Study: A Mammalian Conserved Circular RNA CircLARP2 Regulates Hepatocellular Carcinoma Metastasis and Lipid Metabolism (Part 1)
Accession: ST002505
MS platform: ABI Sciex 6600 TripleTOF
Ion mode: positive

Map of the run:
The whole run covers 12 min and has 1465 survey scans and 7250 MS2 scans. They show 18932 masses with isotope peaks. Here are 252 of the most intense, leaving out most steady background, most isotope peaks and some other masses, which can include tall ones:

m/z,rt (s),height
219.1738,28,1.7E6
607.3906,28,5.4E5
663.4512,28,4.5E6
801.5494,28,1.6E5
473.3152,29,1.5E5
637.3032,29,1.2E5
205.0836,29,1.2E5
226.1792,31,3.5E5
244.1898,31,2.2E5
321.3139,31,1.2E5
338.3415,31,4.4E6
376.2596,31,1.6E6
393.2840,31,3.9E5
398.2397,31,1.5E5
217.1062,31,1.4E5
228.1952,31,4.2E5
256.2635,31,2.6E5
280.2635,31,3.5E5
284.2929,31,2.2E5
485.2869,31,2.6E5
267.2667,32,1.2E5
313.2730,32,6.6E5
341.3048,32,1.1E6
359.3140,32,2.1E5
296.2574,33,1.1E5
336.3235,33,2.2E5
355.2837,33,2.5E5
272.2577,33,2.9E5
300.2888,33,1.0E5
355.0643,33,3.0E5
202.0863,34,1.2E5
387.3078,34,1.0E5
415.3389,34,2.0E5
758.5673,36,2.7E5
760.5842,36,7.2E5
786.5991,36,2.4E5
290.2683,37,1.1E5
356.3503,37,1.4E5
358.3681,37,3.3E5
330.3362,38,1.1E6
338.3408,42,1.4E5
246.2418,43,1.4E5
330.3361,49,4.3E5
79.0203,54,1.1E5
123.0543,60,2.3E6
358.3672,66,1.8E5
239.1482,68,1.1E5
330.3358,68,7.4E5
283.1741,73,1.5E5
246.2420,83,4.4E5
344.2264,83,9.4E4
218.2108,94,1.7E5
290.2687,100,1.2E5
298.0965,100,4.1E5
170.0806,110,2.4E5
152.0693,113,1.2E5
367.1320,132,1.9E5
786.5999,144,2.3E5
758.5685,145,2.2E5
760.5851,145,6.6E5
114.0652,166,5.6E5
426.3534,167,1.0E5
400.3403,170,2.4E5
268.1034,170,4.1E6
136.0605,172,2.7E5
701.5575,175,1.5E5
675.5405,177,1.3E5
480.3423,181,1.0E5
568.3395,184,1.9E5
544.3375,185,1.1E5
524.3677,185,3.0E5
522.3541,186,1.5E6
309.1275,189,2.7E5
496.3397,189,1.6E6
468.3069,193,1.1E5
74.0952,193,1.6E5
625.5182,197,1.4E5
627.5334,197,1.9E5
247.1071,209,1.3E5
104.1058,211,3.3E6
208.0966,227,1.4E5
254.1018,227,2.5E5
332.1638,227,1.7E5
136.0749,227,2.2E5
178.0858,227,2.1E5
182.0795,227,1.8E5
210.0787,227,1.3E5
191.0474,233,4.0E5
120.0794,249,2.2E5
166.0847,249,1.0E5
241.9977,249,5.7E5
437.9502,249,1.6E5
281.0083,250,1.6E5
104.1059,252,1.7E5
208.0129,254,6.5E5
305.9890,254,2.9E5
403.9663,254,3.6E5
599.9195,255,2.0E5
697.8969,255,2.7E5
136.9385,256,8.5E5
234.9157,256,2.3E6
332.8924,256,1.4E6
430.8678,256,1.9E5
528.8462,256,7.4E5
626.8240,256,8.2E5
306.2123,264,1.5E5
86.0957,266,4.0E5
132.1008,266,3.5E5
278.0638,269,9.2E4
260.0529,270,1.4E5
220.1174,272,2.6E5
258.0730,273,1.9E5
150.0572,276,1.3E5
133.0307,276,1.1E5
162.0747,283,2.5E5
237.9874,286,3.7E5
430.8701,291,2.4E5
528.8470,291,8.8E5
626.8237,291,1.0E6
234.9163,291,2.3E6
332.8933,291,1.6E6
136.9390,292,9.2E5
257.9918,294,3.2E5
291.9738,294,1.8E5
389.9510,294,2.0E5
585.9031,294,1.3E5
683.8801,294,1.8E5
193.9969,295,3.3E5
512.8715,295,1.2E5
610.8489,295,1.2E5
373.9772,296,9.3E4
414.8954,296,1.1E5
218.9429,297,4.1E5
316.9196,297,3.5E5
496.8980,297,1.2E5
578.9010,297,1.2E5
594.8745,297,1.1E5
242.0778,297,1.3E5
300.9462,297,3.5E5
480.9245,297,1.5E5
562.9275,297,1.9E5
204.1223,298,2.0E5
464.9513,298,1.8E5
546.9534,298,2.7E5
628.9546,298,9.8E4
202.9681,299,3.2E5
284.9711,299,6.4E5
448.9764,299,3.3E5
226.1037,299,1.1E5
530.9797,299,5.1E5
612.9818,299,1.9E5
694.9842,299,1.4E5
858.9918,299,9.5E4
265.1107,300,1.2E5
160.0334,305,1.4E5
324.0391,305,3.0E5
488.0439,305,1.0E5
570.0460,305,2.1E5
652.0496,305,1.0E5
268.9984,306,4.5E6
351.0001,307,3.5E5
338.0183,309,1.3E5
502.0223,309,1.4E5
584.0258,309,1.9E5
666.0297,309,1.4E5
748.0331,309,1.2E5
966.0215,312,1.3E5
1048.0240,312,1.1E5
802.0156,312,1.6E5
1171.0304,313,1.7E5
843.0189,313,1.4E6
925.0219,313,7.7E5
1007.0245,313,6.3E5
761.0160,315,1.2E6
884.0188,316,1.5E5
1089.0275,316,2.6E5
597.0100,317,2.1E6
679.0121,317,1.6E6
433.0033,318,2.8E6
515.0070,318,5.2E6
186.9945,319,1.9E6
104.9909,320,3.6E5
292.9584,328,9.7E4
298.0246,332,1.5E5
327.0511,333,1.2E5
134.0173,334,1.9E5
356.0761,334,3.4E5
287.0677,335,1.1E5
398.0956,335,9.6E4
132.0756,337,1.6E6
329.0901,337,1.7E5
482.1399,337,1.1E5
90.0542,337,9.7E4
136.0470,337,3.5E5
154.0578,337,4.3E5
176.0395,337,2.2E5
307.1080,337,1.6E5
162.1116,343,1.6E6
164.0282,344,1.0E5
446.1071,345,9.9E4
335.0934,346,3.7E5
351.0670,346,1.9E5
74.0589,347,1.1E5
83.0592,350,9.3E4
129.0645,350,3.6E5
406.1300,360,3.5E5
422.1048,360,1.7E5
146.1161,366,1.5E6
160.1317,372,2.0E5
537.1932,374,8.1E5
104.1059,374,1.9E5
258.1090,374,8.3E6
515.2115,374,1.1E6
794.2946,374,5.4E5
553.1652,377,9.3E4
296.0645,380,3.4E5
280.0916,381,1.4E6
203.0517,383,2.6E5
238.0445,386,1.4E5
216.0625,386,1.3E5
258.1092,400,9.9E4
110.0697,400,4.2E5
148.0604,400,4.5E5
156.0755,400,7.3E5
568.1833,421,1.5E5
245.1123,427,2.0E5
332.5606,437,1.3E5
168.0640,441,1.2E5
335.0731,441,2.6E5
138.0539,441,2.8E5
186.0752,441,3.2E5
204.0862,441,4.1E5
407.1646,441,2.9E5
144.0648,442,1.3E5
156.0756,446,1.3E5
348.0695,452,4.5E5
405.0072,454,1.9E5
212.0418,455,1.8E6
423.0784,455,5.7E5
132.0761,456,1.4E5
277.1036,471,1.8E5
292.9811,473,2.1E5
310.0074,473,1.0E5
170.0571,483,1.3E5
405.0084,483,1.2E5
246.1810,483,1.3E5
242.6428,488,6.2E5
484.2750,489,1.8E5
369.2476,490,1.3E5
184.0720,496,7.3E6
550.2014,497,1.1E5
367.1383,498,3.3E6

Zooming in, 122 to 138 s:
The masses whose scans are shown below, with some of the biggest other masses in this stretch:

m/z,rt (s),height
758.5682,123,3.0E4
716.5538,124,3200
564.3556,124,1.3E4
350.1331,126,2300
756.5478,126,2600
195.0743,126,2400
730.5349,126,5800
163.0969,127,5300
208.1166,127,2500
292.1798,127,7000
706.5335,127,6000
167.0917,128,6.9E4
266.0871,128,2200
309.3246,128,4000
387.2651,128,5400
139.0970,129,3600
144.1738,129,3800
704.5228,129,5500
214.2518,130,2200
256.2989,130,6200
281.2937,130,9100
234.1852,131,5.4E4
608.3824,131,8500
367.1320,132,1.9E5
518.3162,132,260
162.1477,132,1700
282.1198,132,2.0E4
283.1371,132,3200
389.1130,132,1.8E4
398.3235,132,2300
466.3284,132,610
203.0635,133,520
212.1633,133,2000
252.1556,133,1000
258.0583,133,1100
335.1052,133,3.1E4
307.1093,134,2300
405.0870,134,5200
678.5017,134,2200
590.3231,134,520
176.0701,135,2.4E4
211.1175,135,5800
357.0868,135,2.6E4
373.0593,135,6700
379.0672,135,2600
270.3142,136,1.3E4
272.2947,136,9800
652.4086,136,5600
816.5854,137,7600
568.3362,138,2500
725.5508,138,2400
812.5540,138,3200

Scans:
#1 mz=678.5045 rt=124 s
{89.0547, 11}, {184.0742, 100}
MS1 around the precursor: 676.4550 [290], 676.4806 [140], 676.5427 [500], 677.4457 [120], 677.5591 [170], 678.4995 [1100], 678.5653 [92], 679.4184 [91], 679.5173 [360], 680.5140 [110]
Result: Likely the lipid PC 28:0 (C36H72NO8P, [M+H]+). A better scan would help confirm this. Estimated probability 0.89.

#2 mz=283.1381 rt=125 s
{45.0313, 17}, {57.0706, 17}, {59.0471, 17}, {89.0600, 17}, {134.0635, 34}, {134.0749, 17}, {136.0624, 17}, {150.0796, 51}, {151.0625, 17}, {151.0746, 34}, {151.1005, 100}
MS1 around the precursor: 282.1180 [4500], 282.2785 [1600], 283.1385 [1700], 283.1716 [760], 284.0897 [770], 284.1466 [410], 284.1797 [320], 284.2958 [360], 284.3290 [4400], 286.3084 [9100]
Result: Small ions: 89.0600 C4H9O2+, 57.0706 C4H9+. Possible markers: 89.0600 (polyethylene glycol unit). No confident formula. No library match.

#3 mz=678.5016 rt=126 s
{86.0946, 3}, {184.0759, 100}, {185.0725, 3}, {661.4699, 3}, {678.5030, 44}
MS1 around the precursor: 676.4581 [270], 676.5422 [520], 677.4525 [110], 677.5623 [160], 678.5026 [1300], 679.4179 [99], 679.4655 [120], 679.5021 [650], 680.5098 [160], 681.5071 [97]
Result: C36H73NO8P+; most likely C36H72NO8P as [M+H]+. No structure assigned. Estimated probability 1.00. Class: Glycerophospholipids.
Fragment ions: 184.0759 C12H10NO+; 678.5030 C36H73NO8P+ (precursor)

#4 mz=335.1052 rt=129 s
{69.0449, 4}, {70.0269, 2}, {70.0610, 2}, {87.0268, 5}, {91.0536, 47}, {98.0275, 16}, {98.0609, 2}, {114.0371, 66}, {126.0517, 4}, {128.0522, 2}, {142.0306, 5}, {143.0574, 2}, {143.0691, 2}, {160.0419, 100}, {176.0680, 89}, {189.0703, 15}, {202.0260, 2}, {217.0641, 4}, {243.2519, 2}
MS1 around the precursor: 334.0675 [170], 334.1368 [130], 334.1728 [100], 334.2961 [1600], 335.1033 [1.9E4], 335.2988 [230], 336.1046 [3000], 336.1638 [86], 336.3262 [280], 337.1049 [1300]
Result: [M+H]+, C16H18N2O4S, CC1(C)SC2C(N=C(O)Cc3ccccc3)C(=O)N2C1C(=O)O, Penicillin G [level 2]. Belongs to Organic acids and derivatives / Carboxylic acids and derivatives.
Fragment ions: 69.0449 C3H5N2+; 87.0268 C4H7S+; 91.0536 C7H7+ benzyl/tropylium; 98.0609 C5H8NO+; 114.0371 C5H8NS+; 128.0522 C6H10NS+; 142.0306 C6H8NOS+; 143.0691 C7H11O3+; 160.0419 C6H10NO2S+

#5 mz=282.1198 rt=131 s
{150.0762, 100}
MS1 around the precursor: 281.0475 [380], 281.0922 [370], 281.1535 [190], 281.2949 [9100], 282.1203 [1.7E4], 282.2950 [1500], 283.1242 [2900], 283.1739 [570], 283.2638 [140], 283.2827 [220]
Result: The ion is C11H16N5O4+. Estimated probability 0.98. Class: Purine nucleosides.

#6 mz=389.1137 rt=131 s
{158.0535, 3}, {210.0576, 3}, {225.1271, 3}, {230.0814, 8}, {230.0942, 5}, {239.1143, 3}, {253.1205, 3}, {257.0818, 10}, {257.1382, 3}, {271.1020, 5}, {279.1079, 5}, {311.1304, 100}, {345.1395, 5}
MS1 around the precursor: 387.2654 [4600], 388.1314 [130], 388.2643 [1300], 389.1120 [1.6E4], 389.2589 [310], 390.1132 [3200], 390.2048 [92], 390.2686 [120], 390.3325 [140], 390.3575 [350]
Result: The ion is C17H22N2NaO5S+.

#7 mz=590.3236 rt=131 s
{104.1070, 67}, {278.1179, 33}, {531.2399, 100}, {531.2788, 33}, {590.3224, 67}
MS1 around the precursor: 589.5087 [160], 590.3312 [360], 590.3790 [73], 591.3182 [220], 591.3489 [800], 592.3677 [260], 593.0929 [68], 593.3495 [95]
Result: The ion is C30H50NNaO7P+. Estimated probability 0.92. Class: Glycerophospholipids. This ion alone may not settle the call.
Fragment ions: 104.1070 C5H14NO+; 531.2788 C28H45NaO6P+; 590.3224 C30H50NNaO7P+ (precursor)

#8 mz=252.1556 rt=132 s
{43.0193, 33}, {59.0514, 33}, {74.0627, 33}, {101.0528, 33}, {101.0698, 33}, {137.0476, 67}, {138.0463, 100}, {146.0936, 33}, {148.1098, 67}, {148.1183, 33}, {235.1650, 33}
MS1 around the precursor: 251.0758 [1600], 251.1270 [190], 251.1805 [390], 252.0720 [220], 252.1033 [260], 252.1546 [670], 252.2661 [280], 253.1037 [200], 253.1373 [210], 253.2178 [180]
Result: Ion formula probably C12H23NNaO3+. This ion alone may not settle the call. The spectrum may be mixed.

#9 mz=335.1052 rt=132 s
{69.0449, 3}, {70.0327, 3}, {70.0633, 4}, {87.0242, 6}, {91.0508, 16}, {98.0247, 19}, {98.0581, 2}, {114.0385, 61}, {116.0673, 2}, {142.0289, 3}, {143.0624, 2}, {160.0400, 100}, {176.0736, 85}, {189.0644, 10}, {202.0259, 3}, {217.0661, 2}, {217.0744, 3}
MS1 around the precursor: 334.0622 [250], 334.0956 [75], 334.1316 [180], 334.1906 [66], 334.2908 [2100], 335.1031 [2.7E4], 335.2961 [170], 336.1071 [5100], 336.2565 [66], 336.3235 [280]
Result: [M+H]+ of Penicillin G (C16H18N2O4S); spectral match. CC1(C)SC2C(N=C(O)Cc3ccccc3)C(=O)N2C1C(=O)O Regioisomers cannot be ruled out by MS2. Class: Organic acids and derivatives / Carboxylic acids and derivatives.
Fragment ions: 69.0449 C3H5N2+; 91.0508 C2H7N2O2+; 98.0247 C4H4NO2+; 143.0624 C6H11N2S+; 160.0400 C9H6NO2+; 176.0736 C7H14NO2S+; 189.0644 C10H9N2O2+

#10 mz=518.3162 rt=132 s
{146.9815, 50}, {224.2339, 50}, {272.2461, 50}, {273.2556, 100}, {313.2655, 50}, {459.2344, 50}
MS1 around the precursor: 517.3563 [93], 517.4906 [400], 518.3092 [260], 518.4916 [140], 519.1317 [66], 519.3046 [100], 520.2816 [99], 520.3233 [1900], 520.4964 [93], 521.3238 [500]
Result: Ion formula probably C24H50NNaO7P+. This ion alone may not settle the call. Estimated probability 0.50.
Fragment ions: 146.9815 C2H5NaO4P+

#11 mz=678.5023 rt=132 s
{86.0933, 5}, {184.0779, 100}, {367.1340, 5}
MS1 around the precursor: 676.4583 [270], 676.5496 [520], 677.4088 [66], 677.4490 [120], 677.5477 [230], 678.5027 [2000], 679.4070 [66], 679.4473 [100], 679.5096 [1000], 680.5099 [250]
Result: The ion is C36H73NO8P+. A better scan would help confirm this. Much of the strong signal is not assigned to this ion.

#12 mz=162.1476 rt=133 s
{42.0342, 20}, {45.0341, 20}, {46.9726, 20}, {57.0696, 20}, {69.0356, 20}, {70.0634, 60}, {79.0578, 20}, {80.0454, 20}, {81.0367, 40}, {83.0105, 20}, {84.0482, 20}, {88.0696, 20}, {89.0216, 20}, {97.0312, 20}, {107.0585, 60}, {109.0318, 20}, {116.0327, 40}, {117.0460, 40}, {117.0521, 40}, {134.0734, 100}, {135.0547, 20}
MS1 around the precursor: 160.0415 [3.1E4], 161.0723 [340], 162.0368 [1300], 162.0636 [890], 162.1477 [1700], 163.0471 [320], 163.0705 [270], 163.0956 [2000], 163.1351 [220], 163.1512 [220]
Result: Small ions: 57.0696 C4H9+, 45.0341 C2H5O+. No confident formula. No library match. The spectrum may be mixed.

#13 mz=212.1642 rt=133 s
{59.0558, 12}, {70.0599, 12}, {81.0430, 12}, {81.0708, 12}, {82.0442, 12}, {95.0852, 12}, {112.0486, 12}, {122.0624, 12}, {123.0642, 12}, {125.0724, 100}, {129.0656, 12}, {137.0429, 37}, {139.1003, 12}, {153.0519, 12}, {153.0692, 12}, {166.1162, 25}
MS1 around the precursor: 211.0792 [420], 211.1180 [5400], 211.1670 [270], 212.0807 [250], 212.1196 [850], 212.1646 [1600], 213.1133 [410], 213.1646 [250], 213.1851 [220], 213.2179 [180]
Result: Ion formula probably C12H22NO2+. This ion alone may not settle the call. Much of the strong signal is not assigned to this ion.

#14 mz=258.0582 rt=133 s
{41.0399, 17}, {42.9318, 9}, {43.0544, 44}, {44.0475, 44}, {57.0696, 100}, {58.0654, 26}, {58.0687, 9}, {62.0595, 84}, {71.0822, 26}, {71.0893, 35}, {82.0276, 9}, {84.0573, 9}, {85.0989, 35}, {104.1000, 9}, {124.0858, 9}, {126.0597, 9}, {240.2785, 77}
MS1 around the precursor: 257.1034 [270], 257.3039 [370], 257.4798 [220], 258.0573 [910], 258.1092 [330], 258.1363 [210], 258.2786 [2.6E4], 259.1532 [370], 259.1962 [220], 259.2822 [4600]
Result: Small ions: 62.0595 C2H8NO+, 58.0654 C3H8N+, 57.0696 C4H9+, 43.0544 C3H7+, 41.0399 C3H5+. No confident formula. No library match. The spectrum may be mixed.

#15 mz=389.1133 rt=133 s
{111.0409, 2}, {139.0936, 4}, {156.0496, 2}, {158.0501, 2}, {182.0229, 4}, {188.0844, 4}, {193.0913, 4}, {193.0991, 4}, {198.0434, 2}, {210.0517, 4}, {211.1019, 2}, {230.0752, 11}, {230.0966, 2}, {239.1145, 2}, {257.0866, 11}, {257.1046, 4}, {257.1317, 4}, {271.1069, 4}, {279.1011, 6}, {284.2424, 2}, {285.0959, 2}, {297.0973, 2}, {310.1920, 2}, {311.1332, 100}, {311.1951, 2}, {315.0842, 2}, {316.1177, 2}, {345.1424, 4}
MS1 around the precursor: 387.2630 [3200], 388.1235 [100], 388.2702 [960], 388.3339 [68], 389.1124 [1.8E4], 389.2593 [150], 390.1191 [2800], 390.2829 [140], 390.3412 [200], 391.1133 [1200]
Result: Tentatively COC(=O)C(NC(=O)Cc1ccccc1)C1NC(C(=O)O)C(C)(C)S1 (C17H22N2O5S, [M+Na]+). Estimated probability 0.68. Class: Carboxylic acids and derivatives.
Ranked candidates for C17H22N2O5S [M+Na]+: COC(=O)C(NC(=O)Cc1ccccc1)C1NC(C(=O)O)C(C)(C)S1 0.68; not listed 0.32
Fragment ions: 210.0517 C11H9NNaO2+; 311.1332 C16H20N2NaO3+; 345.1424 C16H22N2NaO5+

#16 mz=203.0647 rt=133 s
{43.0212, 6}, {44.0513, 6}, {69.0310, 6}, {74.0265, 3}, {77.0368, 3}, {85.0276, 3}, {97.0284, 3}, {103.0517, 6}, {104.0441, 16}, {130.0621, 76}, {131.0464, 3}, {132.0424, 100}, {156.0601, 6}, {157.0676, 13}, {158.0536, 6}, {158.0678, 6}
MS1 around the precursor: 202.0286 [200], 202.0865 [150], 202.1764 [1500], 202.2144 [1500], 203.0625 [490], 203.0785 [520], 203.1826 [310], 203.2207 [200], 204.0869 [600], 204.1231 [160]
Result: Ranked ion formulas (unconfirmed): C7H11N2O5+, score 0.09. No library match. The spectrum may be mixed.

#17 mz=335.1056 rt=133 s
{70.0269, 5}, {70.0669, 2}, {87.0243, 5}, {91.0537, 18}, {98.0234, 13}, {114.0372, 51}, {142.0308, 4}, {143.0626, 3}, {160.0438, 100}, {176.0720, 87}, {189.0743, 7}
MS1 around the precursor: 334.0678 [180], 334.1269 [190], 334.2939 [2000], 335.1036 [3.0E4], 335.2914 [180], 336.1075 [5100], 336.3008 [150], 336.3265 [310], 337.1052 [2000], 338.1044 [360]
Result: Putatively Penicillin G (C16H18N2O4S, [M+H]+): CC1(C)SC2C(N=C(O)Cc3ccccc3)C(=O)N2C1C(=O)O. Class: Carboxylic acids and derivatives.
Fragment ions: 91.0537 C7H7+ benzyl/tropylium; 98.0234 C4H4NO2+; 114.0372 C5H8NS+; 142.0308 C6H8NOS+; 143.0626 C6H11N2S+; 160.0438 C6H10NO2S+; 189.0743 C12H13S+

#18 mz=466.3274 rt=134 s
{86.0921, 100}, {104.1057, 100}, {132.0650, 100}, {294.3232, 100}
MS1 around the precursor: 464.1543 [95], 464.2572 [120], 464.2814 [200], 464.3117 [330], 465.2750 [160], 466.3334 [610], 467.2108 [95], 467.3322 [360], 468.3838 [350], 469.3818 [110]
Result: Ion formula probably C23H49NO6P+. Estimated probability 0.53.
Fragment ions: 104.1057 C5H14NO+; 132.0650 C5H10NO3+

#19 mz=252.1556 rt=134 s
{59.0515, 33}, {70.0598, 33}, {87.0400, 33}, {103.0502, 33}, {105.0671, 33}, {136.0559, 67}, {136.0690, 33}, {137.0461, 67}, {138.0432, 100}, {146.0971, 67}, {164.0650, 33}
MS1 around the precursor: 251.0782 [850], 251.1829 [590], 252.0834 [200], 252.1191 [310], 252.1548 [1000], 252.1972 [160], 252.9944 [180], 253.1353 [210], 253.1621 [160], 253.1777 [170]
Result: Ion formula probably C12H23NNaO3+. This ion alone may not settle the call.

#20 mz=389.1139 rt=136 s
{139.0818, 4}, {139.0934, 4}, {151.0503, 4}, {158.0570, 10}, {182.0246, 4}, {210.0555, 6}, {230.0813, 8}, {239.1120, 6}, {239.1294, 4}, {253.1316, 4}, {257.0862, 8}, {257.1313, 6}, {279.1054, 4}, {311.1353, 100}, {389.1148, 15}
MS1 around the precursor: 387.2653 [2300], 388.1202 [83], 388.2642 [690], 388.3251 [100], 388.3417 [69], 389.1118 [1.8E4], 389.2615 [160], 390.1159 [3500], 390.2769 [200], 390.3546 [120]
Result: Tentatively COC(=O)C(NC(=O)Cc1ccccc1)C1NC(C(=O)O)C(C)(C)S1 (C17H22N2O5S, [M+Na]+). Estimated probability 0.68. Class: Carboxylic acids and derivatives.
Ranked candidates for C17H22N2O5S [M+Na]+: COC(=O)C(NC(=O)Cc1ccccc1)C1NC(C(=O)O)C(C)(C)S1 0.68; not listed 0.32
Fragment ions: 158.0570 C8H9NNaO+; 311.1353 C16H20N2NaO3+; 389.1148 C17H22N2NaO5S+ (precursor)

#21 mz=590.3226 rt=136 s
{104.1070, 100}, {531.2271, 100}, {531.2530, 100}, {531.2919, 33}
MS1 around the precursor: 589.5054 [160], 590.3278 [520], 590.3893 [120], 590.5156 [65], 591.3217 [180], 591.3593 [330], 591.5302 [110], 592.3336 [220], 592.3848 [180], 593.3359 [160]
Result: A weak lead: LPC 22:6, C30H50NO7P, [M+Na]+.

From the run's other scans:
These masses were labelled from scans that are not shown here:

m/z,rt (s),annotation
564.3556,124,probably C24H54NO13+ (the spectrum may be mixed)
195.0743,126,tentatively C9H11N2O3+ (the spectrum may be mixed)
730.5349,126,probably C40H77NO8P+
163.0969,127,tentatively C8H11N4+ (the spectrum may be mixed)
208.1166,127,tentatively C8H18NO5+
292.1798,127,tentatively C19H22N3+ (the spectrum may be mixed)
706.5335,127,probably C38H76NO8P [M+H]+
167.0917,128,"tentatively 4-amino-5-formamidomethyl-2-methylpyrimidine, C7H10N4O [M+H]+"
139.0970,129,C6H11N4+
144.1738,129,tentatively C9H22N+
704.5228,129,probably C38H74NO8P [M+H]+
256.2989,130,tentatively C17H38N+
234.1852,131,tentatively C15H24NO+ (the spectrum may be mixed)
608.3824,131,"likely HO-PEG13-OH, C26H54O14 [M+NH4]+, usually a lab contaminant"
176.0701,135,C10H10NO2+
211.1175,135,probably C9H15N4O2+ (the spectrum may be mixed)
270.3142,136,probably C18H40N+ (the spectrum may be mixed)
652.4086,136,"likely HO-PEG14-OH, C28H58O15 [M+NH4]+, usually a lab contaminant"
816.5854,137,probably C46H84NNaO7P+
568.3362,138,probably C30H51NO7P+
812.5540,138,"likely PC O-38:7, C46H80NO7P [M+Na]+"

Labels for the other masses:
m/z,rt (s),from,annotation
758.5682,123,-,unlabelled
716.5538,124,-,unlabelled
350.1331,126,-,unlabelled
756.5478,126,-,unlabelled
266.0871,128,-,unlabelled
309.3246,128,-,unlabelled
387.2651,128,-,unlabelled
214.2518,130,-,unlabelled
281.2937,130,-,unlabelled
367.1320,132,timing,probably [M+H]+ of the molecule that gives 389.1130 (C17H22N2O5S)
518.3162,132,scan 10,tentatively C24H50NNaO7P+
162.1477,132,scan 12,unlabelled
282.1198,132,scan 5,C11H16N5O4+
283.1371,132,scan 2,unlabelled
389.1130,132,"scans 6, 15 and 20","tentatively COC(=O)C(NC(=O)Cc1ccccc1)C1NC(C(=O)O)C(C)(C)S1, C17H22N2O5S [M+Na]+"
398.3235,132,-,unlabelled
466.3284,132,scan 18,tentatively C23H49NO6P+
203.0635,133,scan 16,unlabelled
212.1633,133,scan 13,tentatively C12H22NO2+ (the spectrum may be mixed)
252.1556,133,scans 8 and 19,tentatively C12H23NNaO3+ (the spectrum may be mixed)
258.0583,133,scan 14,unlabelled
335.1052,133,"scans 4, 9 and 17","putatively Penicillin G, C16H18N2O4S [M+H]+"
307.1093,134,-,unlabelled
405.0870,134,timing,probably [M+K]+ of the molecule that gives 389.1130 (C17H22N2O5S)
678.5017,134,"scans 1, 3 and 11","likely PC 28:0, C36H72NO8P [M+H]+"
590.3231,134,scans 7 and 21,"tentatively LPC 22:6, C30H50NO7P [M+Na]+"
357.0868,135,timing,probably [M+Na]+ of the molecule that gives 335.1052 (putatively Penicillin G)
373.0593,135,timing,probably [M+K]+ of the molecule that gives 335.1052 (putatively Penicillin G)
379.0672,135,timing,probably [M+2Na-H]+ of the molecule that gives 335.1052 (putatively Penicillin G)
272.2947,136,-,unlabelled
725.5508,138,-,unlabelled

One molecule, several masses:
- At 132 s, 3 masses probably come from one molecule, tentatively COC(=O)C(NC(=O)Cc1ccccc1)C1NC(C(=O)O)C(C)(C)S1 (C17H22N2O5S): 389.1130 [M+Na]+, 367.1320 [M+H]+ and 405.0870 [M+K]+.
- At 133 s, 4 masses probably come from one molecule, putatively Penicillin G (C16H18N2O4S): 335.1052 [M+H]+, 357.0868 [M+Na]+, 373.0593 [M+K]+ and 379.0672 [M+2Na-H]+.